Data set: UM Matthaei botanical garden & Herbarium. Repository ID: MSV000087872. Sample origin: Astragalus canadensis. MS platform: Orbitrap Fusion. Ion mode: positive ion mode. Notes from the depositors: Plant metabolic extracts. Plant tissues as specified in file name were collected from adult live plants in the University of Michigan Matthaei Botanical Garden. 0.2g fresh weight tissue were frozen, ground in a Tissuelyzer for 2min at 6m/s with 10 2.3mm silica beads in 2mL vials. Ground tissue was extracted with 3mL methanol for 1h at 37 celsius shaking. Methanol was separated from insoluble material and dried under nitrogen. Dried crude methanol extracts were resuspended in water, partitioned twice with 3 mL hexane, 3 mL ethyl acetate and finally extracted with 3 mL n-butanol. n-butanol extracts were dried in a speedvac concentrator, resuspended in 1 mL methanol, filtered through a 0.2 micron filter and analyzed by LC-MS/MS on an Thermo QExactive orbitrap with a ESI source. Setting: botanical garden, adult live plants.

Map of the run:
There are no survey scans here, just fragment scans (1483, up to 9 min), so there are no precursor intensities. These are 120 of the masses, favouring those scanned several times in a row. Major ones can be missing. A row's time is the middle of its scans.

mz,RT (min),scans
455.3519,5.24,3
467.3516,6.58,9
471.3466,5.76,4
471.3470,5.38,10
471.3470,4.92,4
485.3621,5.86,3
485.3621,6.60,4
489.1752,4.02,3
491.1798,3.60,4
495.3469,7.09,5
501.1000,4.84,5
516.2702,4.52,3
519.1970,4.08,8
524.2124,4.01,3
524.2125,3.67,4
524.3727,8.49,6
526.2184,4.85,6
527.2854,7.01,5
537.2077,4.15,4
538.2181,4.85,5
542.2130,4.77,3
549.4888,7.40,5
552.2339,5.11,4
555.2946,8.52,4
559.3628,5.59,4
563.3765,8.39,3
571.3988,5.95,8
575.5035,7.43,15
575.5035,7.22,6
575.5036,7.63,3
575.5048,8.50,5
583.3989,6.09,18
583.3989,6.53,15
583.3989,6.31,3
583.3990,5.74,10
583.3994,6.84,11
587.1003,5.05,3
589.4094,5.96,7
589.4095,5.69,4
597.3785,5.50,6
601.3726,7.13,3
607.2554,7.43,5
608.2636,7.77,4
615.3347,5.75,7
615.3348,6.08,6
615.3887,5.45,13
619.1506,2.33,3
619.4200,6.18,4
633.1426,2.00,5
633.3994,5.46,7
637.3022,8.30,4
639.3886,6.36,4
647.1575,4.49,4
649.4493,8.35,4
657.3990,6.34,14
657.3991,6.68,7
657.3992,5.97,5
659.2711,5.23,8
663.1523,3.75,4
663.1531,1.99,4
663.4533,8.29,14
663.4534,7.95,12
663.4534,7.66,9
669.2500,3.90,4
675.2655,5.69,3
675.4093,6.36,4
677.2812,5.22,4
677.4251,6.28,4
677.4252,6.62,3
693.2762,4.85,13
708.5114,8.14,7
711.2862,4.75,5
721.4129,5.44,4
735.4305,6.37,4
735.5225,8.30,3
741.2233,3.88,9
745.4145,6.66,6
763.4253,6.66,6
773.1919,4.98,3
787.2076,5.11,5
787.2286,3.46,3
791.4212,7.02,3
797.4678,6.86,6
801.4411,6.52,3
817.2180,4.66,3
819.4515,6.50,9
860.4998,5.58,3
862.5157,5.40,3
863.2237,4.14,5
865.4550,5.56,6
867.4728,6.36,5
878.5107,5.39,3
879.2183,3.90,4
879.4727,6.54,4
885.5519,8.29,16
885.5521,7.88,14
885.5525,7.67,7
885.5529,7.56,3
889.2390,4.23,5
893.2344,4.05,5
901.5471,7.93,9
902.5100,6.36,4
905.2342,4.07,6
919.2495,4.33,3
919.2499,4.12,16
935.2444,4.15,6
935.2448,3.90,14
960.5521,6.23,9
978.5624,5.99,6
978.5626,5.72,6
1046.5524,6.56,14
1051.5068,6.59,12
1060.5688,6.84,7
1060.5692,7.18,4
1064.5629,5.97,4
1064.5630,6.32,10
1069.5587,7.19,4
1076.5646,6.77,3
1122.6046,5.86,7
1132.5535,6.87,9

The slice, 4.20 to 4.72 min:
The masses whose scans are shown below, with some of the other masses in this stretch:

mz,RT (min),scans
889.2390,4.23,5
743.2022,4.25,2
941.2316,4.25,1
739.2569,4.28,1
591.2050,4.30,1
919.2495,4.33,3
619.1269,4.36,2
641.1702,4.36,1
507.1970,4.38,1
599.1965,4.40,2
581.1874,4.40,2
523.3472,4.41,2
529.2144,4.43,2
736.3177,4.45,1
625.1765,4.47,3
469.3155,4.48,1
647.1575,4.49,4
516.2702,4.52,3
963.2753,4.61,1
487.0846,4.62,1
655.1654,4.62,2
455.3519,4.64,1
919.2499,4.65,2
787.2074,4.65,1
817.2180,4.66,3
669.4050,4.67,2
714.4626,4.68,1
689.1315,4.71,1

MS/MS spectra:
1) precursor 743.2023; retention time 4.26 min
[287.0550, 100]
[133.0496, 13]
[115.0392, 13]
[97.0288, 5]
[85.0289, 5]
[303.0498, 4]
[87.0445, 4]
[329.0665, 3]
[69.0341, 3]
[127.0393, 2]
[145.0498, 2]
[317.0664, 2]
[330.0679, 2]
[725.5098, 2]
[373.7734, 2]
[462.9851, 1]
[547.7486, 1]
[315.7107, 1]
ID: The ion is C32H39O20+. Estimated probability 1.00. Class: Flavonoids.
Assigned peaks:
  303.0498 C15H11O7+
  287.0550 C15H11O6+
  133.0496 C5H9O4+
  115.0392 C5H7O3+
  97.0288 C5H5O2+
  85.0289 C4H5O2+

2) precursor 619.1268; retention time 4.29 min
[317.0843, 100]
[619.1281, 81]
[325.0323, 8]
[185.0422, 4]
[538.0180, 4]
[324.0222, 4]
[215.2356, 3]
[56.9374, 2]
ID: [M+Na]+ of C26H28O16; a weak lead is Quercetin 3-sambubioside, O=c1c(OC2OC(CO)C(O)C(O)C2OC2OCC(O)C(O)C2O)c(-c2ccc(O)c(O)c2)oc2cc(O)cc(O)c12 or something close to it. Estimated probability 0.52. Class: Flavonoids.
Assigned peaks:
  619.1281 C26H28NaO16+ (precursor)
  325.0323 C15H10NaO7+
  317.0843 C11H18NaO9+
  185.0422 C6H10NaO5+
Candidates for C26H28O16 [M+Na]+, with the chance of each:
  0.29 Quercetin 3-sambubioside, O=c1c(OC2OC(CO)C(O)C(O)C2OC2OCC(O)C(O)C2O)c(-c2ccc(O)c(O)c2)oc2cc(O)cc(O)c12
  0.05 Quercetin-3-O-vicianoside, O=c1c(OC2OC(COC3OCC(O)C(O)C3O)C(O)C(O)C2O)c(-c2ccc(O)c(O)c2)oc2cc(O)cc(O)c12
  0.66 not listed

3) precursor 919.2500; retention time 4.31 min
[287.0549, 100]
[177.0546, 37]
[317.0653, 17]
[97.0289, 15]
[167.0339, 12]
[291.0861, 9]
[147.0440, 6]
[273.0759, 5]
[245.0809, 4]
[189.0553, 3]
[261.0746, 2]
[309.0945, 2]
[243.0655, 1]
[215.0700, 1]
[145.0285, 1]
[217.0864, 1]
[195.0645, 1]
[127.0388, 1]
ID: The ion is C42H47O23+. Estimated probability 1.00. Class: Flavonoids.
Assigned peaks:
  317.0653 C16H13O7+
  291.0861 C15H15O6+
  287.0549 C15H11O6+
  273.0759 C15H13O5+
  177.0546 C10H9O3+
  167.0339 C8H7O4+
  147.0440 C9H7O2+
  97.0289 C5H5O2+

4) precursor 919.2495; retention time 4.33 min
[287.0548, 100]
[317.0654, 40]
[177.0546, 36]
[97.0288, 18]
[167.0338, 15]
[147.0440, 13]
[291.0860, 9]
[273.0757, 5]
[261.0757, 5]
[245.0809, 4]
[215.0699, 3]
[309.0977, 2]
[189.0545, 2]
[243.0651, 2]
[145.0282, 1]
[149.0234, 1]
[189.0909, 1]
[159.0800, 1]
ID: The ion is C42H47O23+. Estimated probability 1.00. Class: Flavonoids.
Assigned peaks:
  317.0654 C16H13O7+
  291.0860 C15H15O6+
  287.0548 C15H11O6+
  273.0757 C15H13O5+
  261.0757 C14H13O5+
  245.0809 C14H13O4+
  177.0546 C10H9O3+
  167.0338 C8H7O4+
  147.0440 C9H7O2+
  97.0288 C5H5O2+

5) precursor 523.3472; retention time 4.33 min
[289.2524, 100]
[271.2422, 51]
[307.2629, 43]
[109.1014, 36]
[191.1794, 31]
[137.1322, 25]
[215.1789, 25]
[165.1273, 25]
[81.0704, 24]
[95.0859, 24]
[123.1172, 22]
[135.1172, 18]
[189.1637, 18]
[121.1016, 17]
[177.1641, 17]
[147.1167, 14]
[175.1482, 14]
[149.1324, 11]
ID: Fragments with one fitting formula: 149.1324 C11H17+, 147.1167 C11H15+, 137.1322 C10H17+, 135.1172 C10H15+, 121.1016 C9H13+, 109.1014 C8H13+, 95.0859 C7H11+, 81.0704 C6H9+.

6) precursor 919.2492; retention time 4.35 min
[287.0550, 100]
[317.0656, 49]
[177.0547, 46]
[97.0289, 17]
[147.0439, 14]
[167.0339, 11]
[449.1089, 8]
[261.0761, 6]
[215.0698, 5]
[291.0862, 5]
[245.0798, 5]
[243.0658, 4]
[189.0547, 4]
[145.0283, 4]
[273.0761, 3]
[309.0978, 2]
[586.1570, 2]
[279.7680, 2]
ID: The ion is C42H47O23+. Estimated probability 1.00. Class: Flavonoids.
Assigned peaks:
  449.1089 C21H21O11+
  317.0656 C16H13O7+
  291.0862 C15H15O6+
  287.0550 C15H11O6+
  261.0761 C14H13O5+
  215.0698 C13H11O3+
  177.0547 C10H9O3+
  167.0339 C8H7O4+
  147.0439 C9H7O2+
  97.0289 C5H5O2+

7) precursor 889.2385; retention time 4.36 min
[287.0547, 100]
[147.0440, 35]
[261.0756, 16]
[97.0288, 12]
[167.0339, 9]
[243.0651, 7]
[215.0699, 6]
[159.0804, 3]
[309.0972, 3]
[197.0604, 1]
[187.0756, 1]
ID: The ion is C41H45O22+. Estimated probability 0.99. Class: Flavonoids.
Assigned peaks:
  287.0547 C15H11O6+
  261.0756 C14H13O5+
  243.0651 C14H11O4+
  215.0699 C13H11O3+
  167.0339 C8H7O4+
  147.0440 C9H7O2+
  97.0288 C5H5O2+

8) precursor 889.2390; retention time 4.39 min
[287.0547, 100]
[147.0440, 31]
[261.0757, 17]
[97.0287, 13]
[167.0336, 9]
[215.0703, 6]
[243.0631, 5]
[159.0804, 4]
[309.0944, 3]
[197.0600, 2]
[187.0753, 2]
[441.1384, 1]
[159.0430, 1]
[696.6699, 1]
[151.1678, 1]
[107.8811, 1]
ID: The ion is C41H45O22+. Estimated probability 0.99. Class: Flavonoids.
Assigned peaks:
  287.0547 C15H11O6+
  261.0757 C14H13O5+
  215.0703 C13H11O3+
  167.0336 C8H7O4+
  159.0804 C11H11O+
  147.0440 C9H7O2+
  97.0287 C5H5O2+

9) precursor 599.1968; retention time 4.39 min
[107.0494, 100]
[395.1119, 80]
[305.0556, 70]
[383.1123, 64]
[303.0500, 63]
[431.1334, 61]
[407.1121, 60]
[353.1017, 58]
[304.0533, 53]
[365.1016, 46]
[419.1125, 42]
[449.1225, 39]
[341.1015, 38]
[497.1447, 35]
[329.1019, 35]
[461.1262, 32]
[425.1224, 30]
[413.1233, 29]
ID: Tentatively Phloretin + C-Hex, C-Hex, O=C(CCc1ccc(O)cc1)c1c(O)c(C2OC(CO)C(O)C(O)C2O)c(O)c(C2OC(CO)C(O)C(O)C2O)c1O (C27H34O15, [M+H]+).

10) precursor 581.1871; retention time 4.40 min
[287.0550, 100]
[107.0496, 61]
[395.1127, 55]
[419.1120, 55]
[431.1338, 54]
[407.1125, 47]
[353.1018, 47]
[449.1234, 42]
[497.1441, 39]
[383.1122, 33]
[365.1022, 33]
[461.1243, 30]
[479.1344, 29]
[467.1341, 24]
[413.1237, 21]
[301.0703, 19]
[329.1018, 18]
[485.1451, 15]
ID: Comes out with scan 9, and the two masses fit one molecule, C27H34O15, as [M+H]+ there and [M+H-H2O]+ here. That would make the ion C27H33O14+.
Assigned peaks:
  497.1441 C26H25O10+
  485.1451 C25H25O10+
  479.1344 C26H23O9+
  467.1341 C25H23O9+
  461.1243 C26H21O8+
  449.1234 C25H21O8+
  431.1338 C22H23O9+ loss of C5H10O5
  419.1120 C24H19O7+
  413.1237 C22H21O8+ loss of C5H12O6
  383.1122 C21H19O7+ loss of C6H14O7
  353.1018 C20H17O6+
  329.1018 C18H17O6+
  287.0550 C15H11O6+
  107.0496 C7H7O+

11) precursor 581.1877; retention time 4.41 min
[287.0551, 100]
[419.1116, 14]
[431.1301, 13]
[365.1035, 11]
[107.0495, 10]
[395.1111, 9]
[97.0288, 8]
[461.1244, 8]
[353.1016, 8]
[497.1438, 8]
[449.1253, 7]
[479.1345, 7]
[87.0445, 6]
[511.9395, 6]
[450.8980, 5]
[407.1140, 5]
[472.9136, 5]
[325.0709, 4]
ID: Comes out with scan 9, and the two masses fit one molecule, C27H34O15, as [M+H]+ there and [M+H-H2O]+ here. That would make the ion C27H33O14+.
Assigned peaks:
  497.1438 C26H25O10+
  479.1345 C26H23O9+
  461.1244 C26H21O8+
  449.1253 C25H21O8+
  419.1116 C24H19O7+
  353.1016 C20H17O6+
  325.0709 C18H13O6+
  287.0551 C15H11O6+
  107.0495 C7H7O+
  97.0288 C5H5O2+
  87.0445 C4H7O2+

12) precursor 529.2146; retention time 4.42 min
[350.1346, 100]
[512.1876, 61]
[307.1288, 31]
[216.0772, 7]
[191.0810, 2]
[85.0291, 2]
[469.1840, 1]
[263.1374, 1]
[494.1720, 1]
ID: C22H33N4O11+; most likely C22H29N3O11 as [M+NH4]+. No structure assigned. Estimated probability 0.89.
Assigned peaks:
  512.1876 C22H30N3O11+ loss of NH3
  350.1346 C16H20N3O6+ loss of C6H13NO5
  307.1288 C15H19N2O5+
  216.0772 C11H10N3O2+

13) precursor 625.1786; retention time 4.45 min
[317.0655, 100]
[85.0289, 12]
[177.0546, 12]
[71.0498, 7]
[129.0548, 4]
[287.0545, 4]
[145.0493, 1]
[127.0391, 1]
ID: The ion is C28H33O16+. Estimated probability 1.00. Class: Flavonoids.
Assigned peaks:
  317.0655 C16H13O7+
  177.0546 C10H9O3+
  129.0548 C6H9O3+
  85.0289 C4H5O2+
  71.0498 C4H7O+

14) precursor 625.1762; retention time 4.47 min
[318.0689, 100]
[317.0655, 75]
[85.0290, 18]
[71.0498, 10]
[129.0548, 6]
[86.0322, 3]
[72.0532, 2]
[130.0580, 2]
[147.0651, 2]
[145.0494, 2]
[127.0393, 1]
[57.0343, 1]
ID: isorhamnetin-3-O-rutinoside, C28H32O16, [M+H]+, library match (level 2). SMILES o1c(-c2ccc(O)c(OC)c2)c(OC2OC(COC3OC(C)C(O)C(O)C3O)C(O)C(O)C2O)c(=O)c2c(O)cc(O)cc12 Regioisomers cannot be ruled out by MS2. Compound class: Flavonoids.
Assigned peaks:
  317.0655 C16H13O7+
  147.0651 C6H11O4+
  145.0494 C6H9O4+
  129.0548 C6H9O3+
  127.0393 C6H7O3+
  85.0290 C4H5O2+
  71.0498 C4H7O+

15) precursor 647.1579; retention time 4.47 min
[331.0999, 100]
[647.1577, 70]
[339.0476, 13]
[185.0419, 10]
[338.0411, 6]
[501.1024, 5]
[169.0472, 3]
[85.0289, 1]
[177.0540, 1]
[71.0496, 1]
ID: Elutes with scan 14, and the two masses fit one molecule, C28H32O16, as [M+H]+ there and [M+Na]+ here. Likely isorhamnetin-3-O-rutinoside, COc1cc(-c2oc3cc(O)cc(O)c3c(=O)c2OC2OC(COC3OC(C)C(O)C(O)C3O)C(O)C(O)C2O)ccc1O or a close isomer (C28H32O16, [M+Na]+). Estimated probability 0.88. Class: Flavonoids.
Assigned peaks:
  647.1577 C28H32NaO16+ (precursor)
  501.1024 C22H22NaO12+ loss of C6H10O4
  339.0476 C16H12NaO7+
  331.0999 C12H20NaO9+
  185.0419 C6H10NaO5+

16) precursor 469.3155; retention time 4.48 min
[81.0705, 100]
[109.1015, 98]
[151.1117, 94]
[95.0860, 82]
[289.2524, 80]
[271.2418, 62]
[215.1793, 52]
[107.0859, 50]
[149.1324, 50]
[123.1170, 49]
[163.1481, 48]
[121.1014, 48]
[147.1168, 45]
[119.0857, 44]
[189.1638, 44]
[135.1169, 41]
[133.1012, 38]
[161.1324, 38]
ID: Level 3: related to the [M+H-H2O]+ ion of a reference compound, CC(CCOC(=O)CCC(=O)O)CCC1(C)C(C)CCC2(C)C1CC(O)C(O)C2(C)O, with +C2H4O (+44.0262 Da). Ion formula C26H45O7+. The formula is firmer than the structure.
Assigned peaks:
  289.2524 C20H33O+ loss of C6H12O6
  271.2418 C20H31+ loss of C6H14O7
  215.1793 C16H23+
  189.1638 C14H21+
  163.1481 C12H19+
  161.1324 C12H17+
  151.1117 C10H15O+
  149.1324 C11H17+
  147.1168 C11H15+
  135.1169 C10H15+
  133.1012 C10H13+
  121.1014 C9H13+
  119.0857 C9H11+
  109.1015 C8H13+
  107.0859 C8H11+
  95.0860 C7H11+
  81.0705 C6H9+

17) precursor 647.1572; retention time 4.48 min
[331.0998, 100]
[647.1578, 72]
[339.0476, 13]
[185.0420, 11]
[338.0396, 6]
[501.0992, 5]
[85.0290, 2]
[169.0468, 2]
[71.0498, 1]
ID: Comes out with scan 14, and together they fit one molecule, C28H32O16, as [M+H]+ there and [M+Na]+ here. Likely isorhamnetin-3-O-rutinoside, COc1cc(-c2oc3cc(O)cc(O)c3c(=O)c2OC2OC(COC3OC(C)C(O)C(O)C3O)C(O)C(O)C2O)ccc1O or a close isomer (C28H32O16, [M+Na]+). Estimated probability 0.88. Class: Flavonoids.
Assigned peaks:
  647.1578 C28H32NaO16+ (precursor)
  501.0992 C22H22NaO12+ loss of C6H10O4
  339.0476 C16H12NaO7+
  331.0998 C12H20NaO9+
  185.0420 C6H10NaO5+

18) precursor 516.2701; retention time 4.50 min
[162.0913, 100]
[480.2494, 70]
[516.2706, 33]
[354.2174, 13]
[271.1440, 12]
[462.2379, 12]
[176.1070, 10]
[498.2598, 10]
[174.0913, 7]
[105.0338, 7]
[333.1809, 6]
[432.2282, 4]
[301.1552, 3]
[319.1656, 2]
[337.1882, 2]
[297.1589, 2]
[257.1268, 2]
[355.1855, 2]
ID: C27H38N3O7+; most likely C27H37N3O7 as [M+H]+. No structure assigned. Estimated probability 0.86. Class: Benzene and substituted derivatives.
Assigned peaks:
  516.2706 C27H38N3O7+ (precursor)
  498.2598 C27H36N3O6+ loss of H2O
  480.2494 C27H34N3O5+ loss of 2 H2O
  432.2282 C26H30N3O3+
  354.2174 C21H28N3O2+ loss of C6H10O5
  333.1809 C18H25N2O4+ loss of C9H13NO3
  271.1440 C16H19N2O2+
  176.1070 C11H14NO+
  174.0913 C11H12NO+
  162.0913 C10H12NO+
  105.0338 C7H5O+

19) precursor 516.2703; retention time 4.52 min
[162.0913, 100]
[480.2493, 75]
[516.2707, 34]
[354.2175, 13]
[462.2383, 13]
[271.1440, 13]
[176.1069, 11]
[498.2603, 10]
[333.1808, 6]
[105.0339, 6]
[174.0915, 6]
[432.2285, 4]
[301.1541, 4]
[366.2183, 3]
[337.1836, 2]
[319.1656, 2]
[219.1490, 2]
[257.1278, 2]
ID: C27H38N3O7+; most likely C27H37N3O7 as [M+H]+. No structure assigned. Estimated probability 0.86. Class: Benzene and substituted derivatives.
Assigned peaks:
  516.2707 C27H38N3O7+ (precursor)
  498.2603 C27H36N3O6+ loss of H2O
  480.2493 C27H34N3O5+ loss of 2 H2O
  462.2383 C27H32N3O4+ loss of 3 H2O
  354.2175 C21H28N3O2+ loss of C6H10O5
  333.1808 C18H25N2O4+ loss of C9H13NO3
  271.1440 C16H19N2O2+
  176.1069 C11H14NO+
  174.0915 C11H12NO+
  162.0913 C10H12NO+
  105.0339 C7H5O+

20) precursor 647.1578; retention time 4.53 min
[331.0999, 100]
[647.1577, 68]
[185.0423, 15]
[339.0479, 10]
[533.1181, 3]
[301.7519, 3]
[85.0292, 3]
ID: Elutes with scan 14, and the two masses fit one molecule, C28H32O16, as [M+H]+ there and [M+Na]+ here. Likely isorhamnetin-3-O-rutinoside, COc1cc(-c2oc3cc(O)cc(O)c3c(=O)c2OC2OC(COC3OC(C)C(O)C(O)C3O)C(O)C(O)C2O)ccc1O or a close isomer (C28H32O16, [M+Na]+). Estimated probability 0.86. Class: Flavonoids.
Assigned peaks:
  647.1577 C28H32NaO16+ (precursor)
  339.0479 C16H12NaO7+
  331.0999 C12H20NaO9+
  185.0423 C6H10NaO5+

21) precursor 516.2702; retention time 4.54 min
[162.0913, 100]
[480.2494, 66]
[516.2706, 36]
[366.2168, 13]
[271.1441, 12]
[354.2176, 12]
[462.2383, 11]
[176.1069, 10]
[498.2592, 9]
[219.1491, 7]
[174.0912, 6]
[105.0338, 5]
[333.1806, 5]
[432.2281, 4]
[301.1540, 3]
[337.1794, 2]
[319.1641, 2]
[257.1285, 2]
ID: C27H38N3O7+; most likely C27H37N3O7 as [M+H]+. No structure assigned. Estimated probability 0.86. Class: Benzene and substituted derivatives.
Assigned peaks:
  516.2706 C27H38N3O7+ (precursor)
  498.2592 C27H36N3O6+ loss of H2O
  480.2494 C27H34N3O5+ loss of 2 H2O
  462.2383 C27H32N3O4+ loss of 3 H2O
  366.2168 C22H28N3O2+ loss of C5H10O5
  354.2176 C21H28N3O2+ loss of C6H10O5
  333.1806 C18H25N2O4+ loss of C9H13NO3
  271.1441 C16H19N2O2+
  219.1491 C13H19N2O+
  176.1069 C11H14NO+
  174.0912 C11H12NO+
  162.0913 C10H12NO+
  105.0338 C7H5O+

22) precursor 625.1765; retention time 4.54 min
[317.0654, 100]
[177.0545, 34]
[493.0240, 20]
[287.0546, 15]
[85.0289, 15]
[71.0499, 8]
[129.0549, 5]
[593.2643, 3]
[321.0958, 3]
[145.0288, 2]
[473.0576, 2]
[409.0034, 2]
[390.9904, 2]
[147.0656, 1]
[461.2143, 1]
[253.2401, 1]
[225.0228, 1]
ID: The ion is C28H33O16+. Estimated probability 1.00. Class: Flavonoids.
Assigned peaks:
  317.0654 C16H13O7+
  287.0546 C15H11O6+
  177.0545 C10H9O3+
  129.0549 C6H9O3+
  85.0289 C4H5O2+
  71.0499 C4H7O+

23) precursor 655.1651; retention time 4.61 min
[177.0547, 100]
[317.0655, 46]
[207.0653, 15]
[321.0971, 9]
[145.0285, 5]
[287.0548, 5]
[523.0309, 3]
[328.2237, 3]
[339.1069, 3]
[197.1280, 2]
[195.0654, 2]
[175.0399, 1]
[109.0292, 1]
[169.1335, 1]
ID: [M+H]+ of C32H30O15; a weak lead is isorhamnetin 3-O-(6"-O-feruloyl)-glucoside, COc1cc(C=CC(=O)OCC2OC(Oc3c(-c4ccc(O)c(OC)c4)oc4cc(O)cc(O)c4c3=O)C(O)C(O)C2O)ccc1O or something close to it. Estimated probability 0.52. Class: Flavonoids.
Assigned peaks:
  321.0971 C16H17O7+
  317.0655 C16H13O7+
  287.0548 C15H11O6+
  207.0653 C11H11O4+
  177.0547 C10H9O3+
  145.0285 C9H5O2+
Candidates for C32H30O15 [M+H]+, with the chance of each:
  0.39 isorhamnetin 3-O-(6"-O-feruloyl)-glucoside, COc1cc(C=CC(=O)OCC2OC(Oc3c(-c4ccc(O)c(OC)c4)oc4cc(O)cc(O)c4c3=O)C(O)C(O)C2O)ccc1O
  0.04 COc1cc(O)c2c(=O)c(OC3OC(COC(=O)C=Cc4ccc(O)c(OC)c4)C(O)C(O)C3O)c(-c3ccc(O)c(O)c3)oc2c1 (in silico)
  0.57 not listed

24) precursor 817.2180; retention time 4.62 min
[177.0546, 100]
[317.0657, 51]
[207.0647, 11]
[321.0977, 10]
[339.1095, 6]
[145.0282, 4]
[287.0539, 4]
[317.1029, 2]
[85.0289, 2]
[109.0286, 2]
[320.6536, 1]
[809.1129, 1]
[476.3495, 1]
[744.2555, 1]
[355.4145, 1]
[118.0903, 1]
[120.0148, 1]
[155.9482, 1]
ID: [M+H]+ of C38H40O20; a weak lead is COc1cc(C=CC(=O)OCC2OC(OC3C(Oc4c(-c5ccc(O)c(OC)c5)oc5cc(O)cc(O)c5c4=O)OC(CO)C(O)C3O)C(O)C(O)C2O)ccc1O or something close to it. Estimated probability 0.53. Class: Flavonoids.
Assigned peaks:
  339.1095 C16H19O8+
  321.0977 C16H17O7+
  317.0657 C16H13O7+
  207.0647 C11H11O4+
  177.0546 C10H9O3+
  145.0282 C9H5O2+
Candidates for C38H40O20 [M+H]+, with the chance of each:
  0.17 COc1cc(C=CC(=O)OCC2OC(OC3C(Oc4c(-c5ccc(O)c(OC)c5)oc5cc(O)cc(O)c5c4=O)OC(CO)C(O)C3O)C(O)C(O)C2O)ccc1O
  0.03 COc1cc(C=CC(=O)OCC2OC(Oc3c(-c4ccc(O)c(OC)c4)oc4cc(O)cc(O)c4c3=O)C(OC3OC(CO)C(O)C(O)C3O)C(O)C2O)ccc1O (in silico)
  0.03 COc1cc(C=CC(=O)OCC2OC(Oc3c(-c4ccc(O)c(OC)c4)oc4cc(OC5OC(CO)C(O)C(O)C5O)cc(O)c4c3=O)C(O)C(O)C2O)ccc1O (in silico)
  0.77 not listed

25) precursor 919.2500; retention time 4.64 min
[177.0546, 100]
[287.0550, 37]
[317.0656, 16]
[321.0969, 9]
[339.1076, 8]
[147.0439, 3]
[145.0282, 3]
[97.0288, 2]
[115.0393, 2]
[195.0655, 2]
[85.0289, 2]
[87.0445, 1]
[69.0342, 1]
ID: The ion is C42H47O23+. Estimated probability 0.99. Class: Flavonoids.
Assigned peaks:
  339.1076 C16H19O8+
  321.0969 C16H17O7+
  317.0656 C16H13O7+
  287.0550 C15H11O6+
  177.0546 C10H9O3+

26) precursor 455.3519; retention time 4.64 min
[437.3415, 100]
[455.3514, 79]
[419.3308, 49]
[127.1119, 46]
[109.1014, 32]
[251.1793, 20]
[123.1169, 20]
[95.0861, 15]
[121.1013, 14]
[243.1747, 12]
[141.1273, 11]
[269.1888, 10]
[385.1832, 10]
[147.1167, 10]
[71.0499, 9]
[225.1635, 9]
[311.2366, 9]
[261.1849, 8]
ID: The ion is C30H47O3+. Estimated probability 0.99.
Assigned peaks:
  455.3514 C30H47O3+ (precursor)
  437.3415 C30H45O2+ loss of H2O
  419.3308 C30H43O+ loss of 2 H2O
  311.2366 C22H31O+ loss of C8H16O2
  261.1849 C17H25O2+ loss of C13H22O
  251.1793 C19H23+
  243.1747 C17H23O+
  225.1635 C17H21+
  147.1167 C11H15+
  141.1273 C9H17O+
  127.1119 C8H15O+
  121.1013 C9H13+
  109.1014 C8H13+
  95.0861 C7H11+
  71.0499 C4H7O+

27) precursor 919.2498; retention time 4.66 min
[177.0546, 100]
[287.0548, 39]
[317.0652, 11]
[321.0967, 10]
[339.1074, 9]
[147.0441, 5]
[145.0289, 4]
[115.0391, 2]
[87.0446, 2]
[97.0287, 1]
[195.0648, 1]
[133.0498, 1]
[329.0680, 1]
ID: The ion is C42H47O23+. Estimated probability 0.99. Class: Flavonoids.
Assigned peaks:
  339.1074 C16H19O8+
  321.0967 C16H17O7+
  317.0652 C16H13O7+
  287.0548 C15H11O6+
  177.0546 C10H9O3+
  147.0441 C9H7O2+

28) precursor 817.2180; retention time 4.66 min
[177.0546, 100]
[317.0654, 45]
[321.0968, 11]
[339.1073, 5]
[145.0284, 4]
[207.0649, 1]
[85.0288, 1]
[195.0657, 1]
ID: [M+H]+ of C38H40O20; a weak lead is COc1cc(C=CC(=O)OCC2OC(OC3C(Oc4c(-c5ccc(O)c(OC)c5)oc5cc(O)cc(O)c5c4=O)OC(CO)C(O)C3O)C(O)C(O)C2O)ccc1O or something close to it. Estimated probability 0.53. Class: Flavonoids.
Assigned peaks:
  339.1073 C16H19O8+
  321.0968 C16H17O7+
  317.0654 C16H13O7+
  177.0546 C10H9O3+
  145.0284 C9H5O2+
Candidates for C38H40O20 [M+H]+, with the chance of each:
  0.17 COc1cc(C=CC(=O)OCC2OC(OC3C(Oc4c(-c5ccc(O)c(OC)c5)oc5cc(O)cc(O)c5c4=O)OC(CO)C(O)C3O)C(O)C(O)C2O)ccc1O
  0.03 COc1cc(C=CC(=O)OCC2OC(Oc3c(-c4ccc(O)c(OC)c4)oc4cc(O)cc(O)c4c3=O)C(OC3OC(CO)C(O)C(O)C3O)C(O)C2O)ccc1O (in silico)
  0.03 COc1cc(C=CC(=O)OCC2OC(Oc3c(-c4ccc(O)c(OC)c4)oc4cc(OC5OC(CO)C(O)C(O)C5O)cc(O)c4c3=O)C(O)C(O)C2O)ccc1O (in silico)
  0.77 not listed

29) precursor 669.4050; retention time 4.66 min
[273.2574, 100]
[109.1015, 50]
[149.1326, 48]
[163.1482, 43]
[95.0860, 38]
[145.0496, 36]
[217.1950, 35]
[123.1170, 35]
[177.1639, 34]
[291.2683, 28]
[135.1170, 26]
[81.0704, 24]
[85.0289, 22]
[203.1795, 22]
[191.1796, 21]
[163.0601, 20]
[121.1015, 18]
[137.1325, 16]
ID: Best ion formula, uncertain: C32H61O14+. Estimated probability 0.81.
Assigned peaks:
  291.2683 C20H35O+
  273.2574 C20H33+
  217.1950 C16H25+
  203.1795 C15H23+
  191.1796 C14H23+
  177.1639 C13H21+
  163.1482 C12H19+
  163.0601 C6H11O5+
  149.1326 C11H17+
  145.0496 C6H9O4+
  137.1325 C10H17+
  135.1170 C10H15+
  121.1015 C9H13+
  109.1015 C8H13+
  95.0860 C7H11+
  85.0289 C4H5O2+
  81.0704 C6H9+

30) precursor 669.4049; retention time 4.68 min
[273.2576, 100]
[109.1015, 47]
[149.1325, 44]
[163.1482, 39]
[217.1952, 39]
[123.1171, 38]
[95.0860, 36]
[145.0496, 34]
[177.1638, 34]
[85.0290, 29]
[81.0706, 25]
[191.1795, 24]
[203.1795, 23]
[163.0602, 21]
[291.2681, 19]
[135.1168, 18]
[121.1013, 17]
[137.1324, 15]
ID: Best ion formula, uncertain: C32H61O14+. Estimated probability 0.81.
Assigned peaks:
  291.2681 C20H35O+
  273.2576 C20H33+
  217.1952 C16H25+
  203.1795 C15H23+
  191.1795 C14H23+
  177.1638 C13H21+
  163.1482 C12H19+
  163.0602 C6H11O5+
  149.1325 C11H17+
  145.0496 C6H9O4+
  137.1324 C10H17+
  135.1168 C10H15+
  121.1013 C9H13+
  109.1015 C8H13+
  95.0860 C7H11+
  85.0290 C4H5O2+
  81.0706 C6H9+

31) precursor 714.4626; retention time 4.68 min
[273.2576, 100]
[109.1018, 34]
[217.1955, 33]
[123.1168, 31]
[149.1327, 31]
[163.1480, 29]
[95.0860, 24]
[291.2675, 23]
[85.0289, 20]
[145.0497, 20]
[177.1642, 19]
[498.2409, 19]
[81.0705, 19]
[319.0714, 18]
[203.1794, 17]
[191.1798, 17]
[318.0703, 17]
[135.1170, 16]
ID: Fragments with one fitting formula: 163.1480 C12H19+, 149.1327 C11H17+, 135.1170 C10H15+, 109.1018 C8H13+, 95.0860 C7H11+, 85.0289 C4H5O2+, 81.0705 C6H9+.

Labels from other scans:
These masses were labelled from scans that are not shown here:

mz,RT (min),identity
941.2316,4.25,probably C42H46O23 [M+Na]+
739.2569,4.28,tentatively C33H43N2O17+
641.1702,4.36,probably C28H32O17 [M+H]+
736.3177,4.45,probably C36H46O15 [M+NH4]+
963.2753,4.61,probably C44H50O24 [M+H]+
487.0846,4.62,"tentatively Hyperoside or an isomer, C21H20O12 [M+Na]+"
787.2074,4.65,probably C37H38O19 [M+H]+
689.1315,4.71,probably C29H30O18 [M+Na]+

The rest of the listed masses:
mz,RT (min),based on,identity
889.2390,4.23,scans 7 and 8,C41H45O22+
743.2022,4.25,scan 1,C32H39O20+
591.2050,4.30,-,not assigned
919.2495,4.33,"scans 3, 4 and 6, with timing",probably [M+H]+ of the molecule that gives 941.2316 (C42H46O23)
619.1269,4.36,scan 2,"tentatively Quercetin 3-sambubioside or an isomer, C26H28O16 [M+Na]+"
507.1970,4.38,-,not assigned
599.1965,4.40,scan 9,"tentatively Phloretin + C-Hex, C-Hex, C27H34O15 [M+H]+"
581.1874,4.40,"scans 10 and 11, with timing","probably [M+H-H2O]+ of the molecule that gives 599.1965 (tentatively Phloretin + C-Hex, C-Hex)"
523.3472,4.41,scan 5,not assigned
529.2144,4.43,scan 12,probably C22H29N3O11 [M+NH4]+
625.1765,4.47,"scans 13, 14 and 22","putatively isorhamnetin-3-O-rutinoside or an isomer, C28H32O16 [M+H]+"
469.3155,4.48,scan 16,C26H45O7+
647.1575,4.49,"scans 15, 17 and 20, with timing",probably [M+Na]+ of the molecule that gives 625.1765 (putatively isorhamnetin-3-O-rutinoside or an isomer)
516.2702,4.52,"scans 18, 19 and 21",probably C27H37N3O7 [M+H]+
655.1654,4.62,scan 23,"tentatively isorhamnetin 3-O-(6""-O-feruloyl)-glucoside or an isomer, C32H30O15 [M+H]+"
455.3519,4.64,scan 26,C30H47O3+
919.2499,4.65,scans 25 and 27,C42H47O23+
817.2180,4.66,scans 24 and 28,"tentatively COc1cc(C=CC(=O)OCC2OC(OC3C(Oc4c(-c5ccc(O)c(OC)c5)oc5cc(O)cc(O)c5c4=O)OC(CO)C(O)C3O)C(O)C(O)C2O)ccc1O or an isomer, C38H40O20 [M+H]+"
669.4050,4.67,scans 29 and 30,tentatively C32H61O14+
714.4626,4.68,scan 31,not assigned

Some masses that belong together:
- At 4.25 min, 2 masses probably come from one molecule, C42H46O23: 941.2316 [M+Na]+ and 919.2495 [M+H]+.
- At 4.40 min, 2 masses probably come from one molecule, tentatively Phloretin + C-Hex, C-Hex (C27H34O15): 599.1965 [M+H]+ and 581.1874 [M+H-H2O]+.
- At 4.47 min, 2 masses probably come from one molecule, putatively isorhamnetin-3-O-rutinoside or an isomer (C28H32O16): 625.1765 [M+H]+ and 647.1575 [M+Na]+.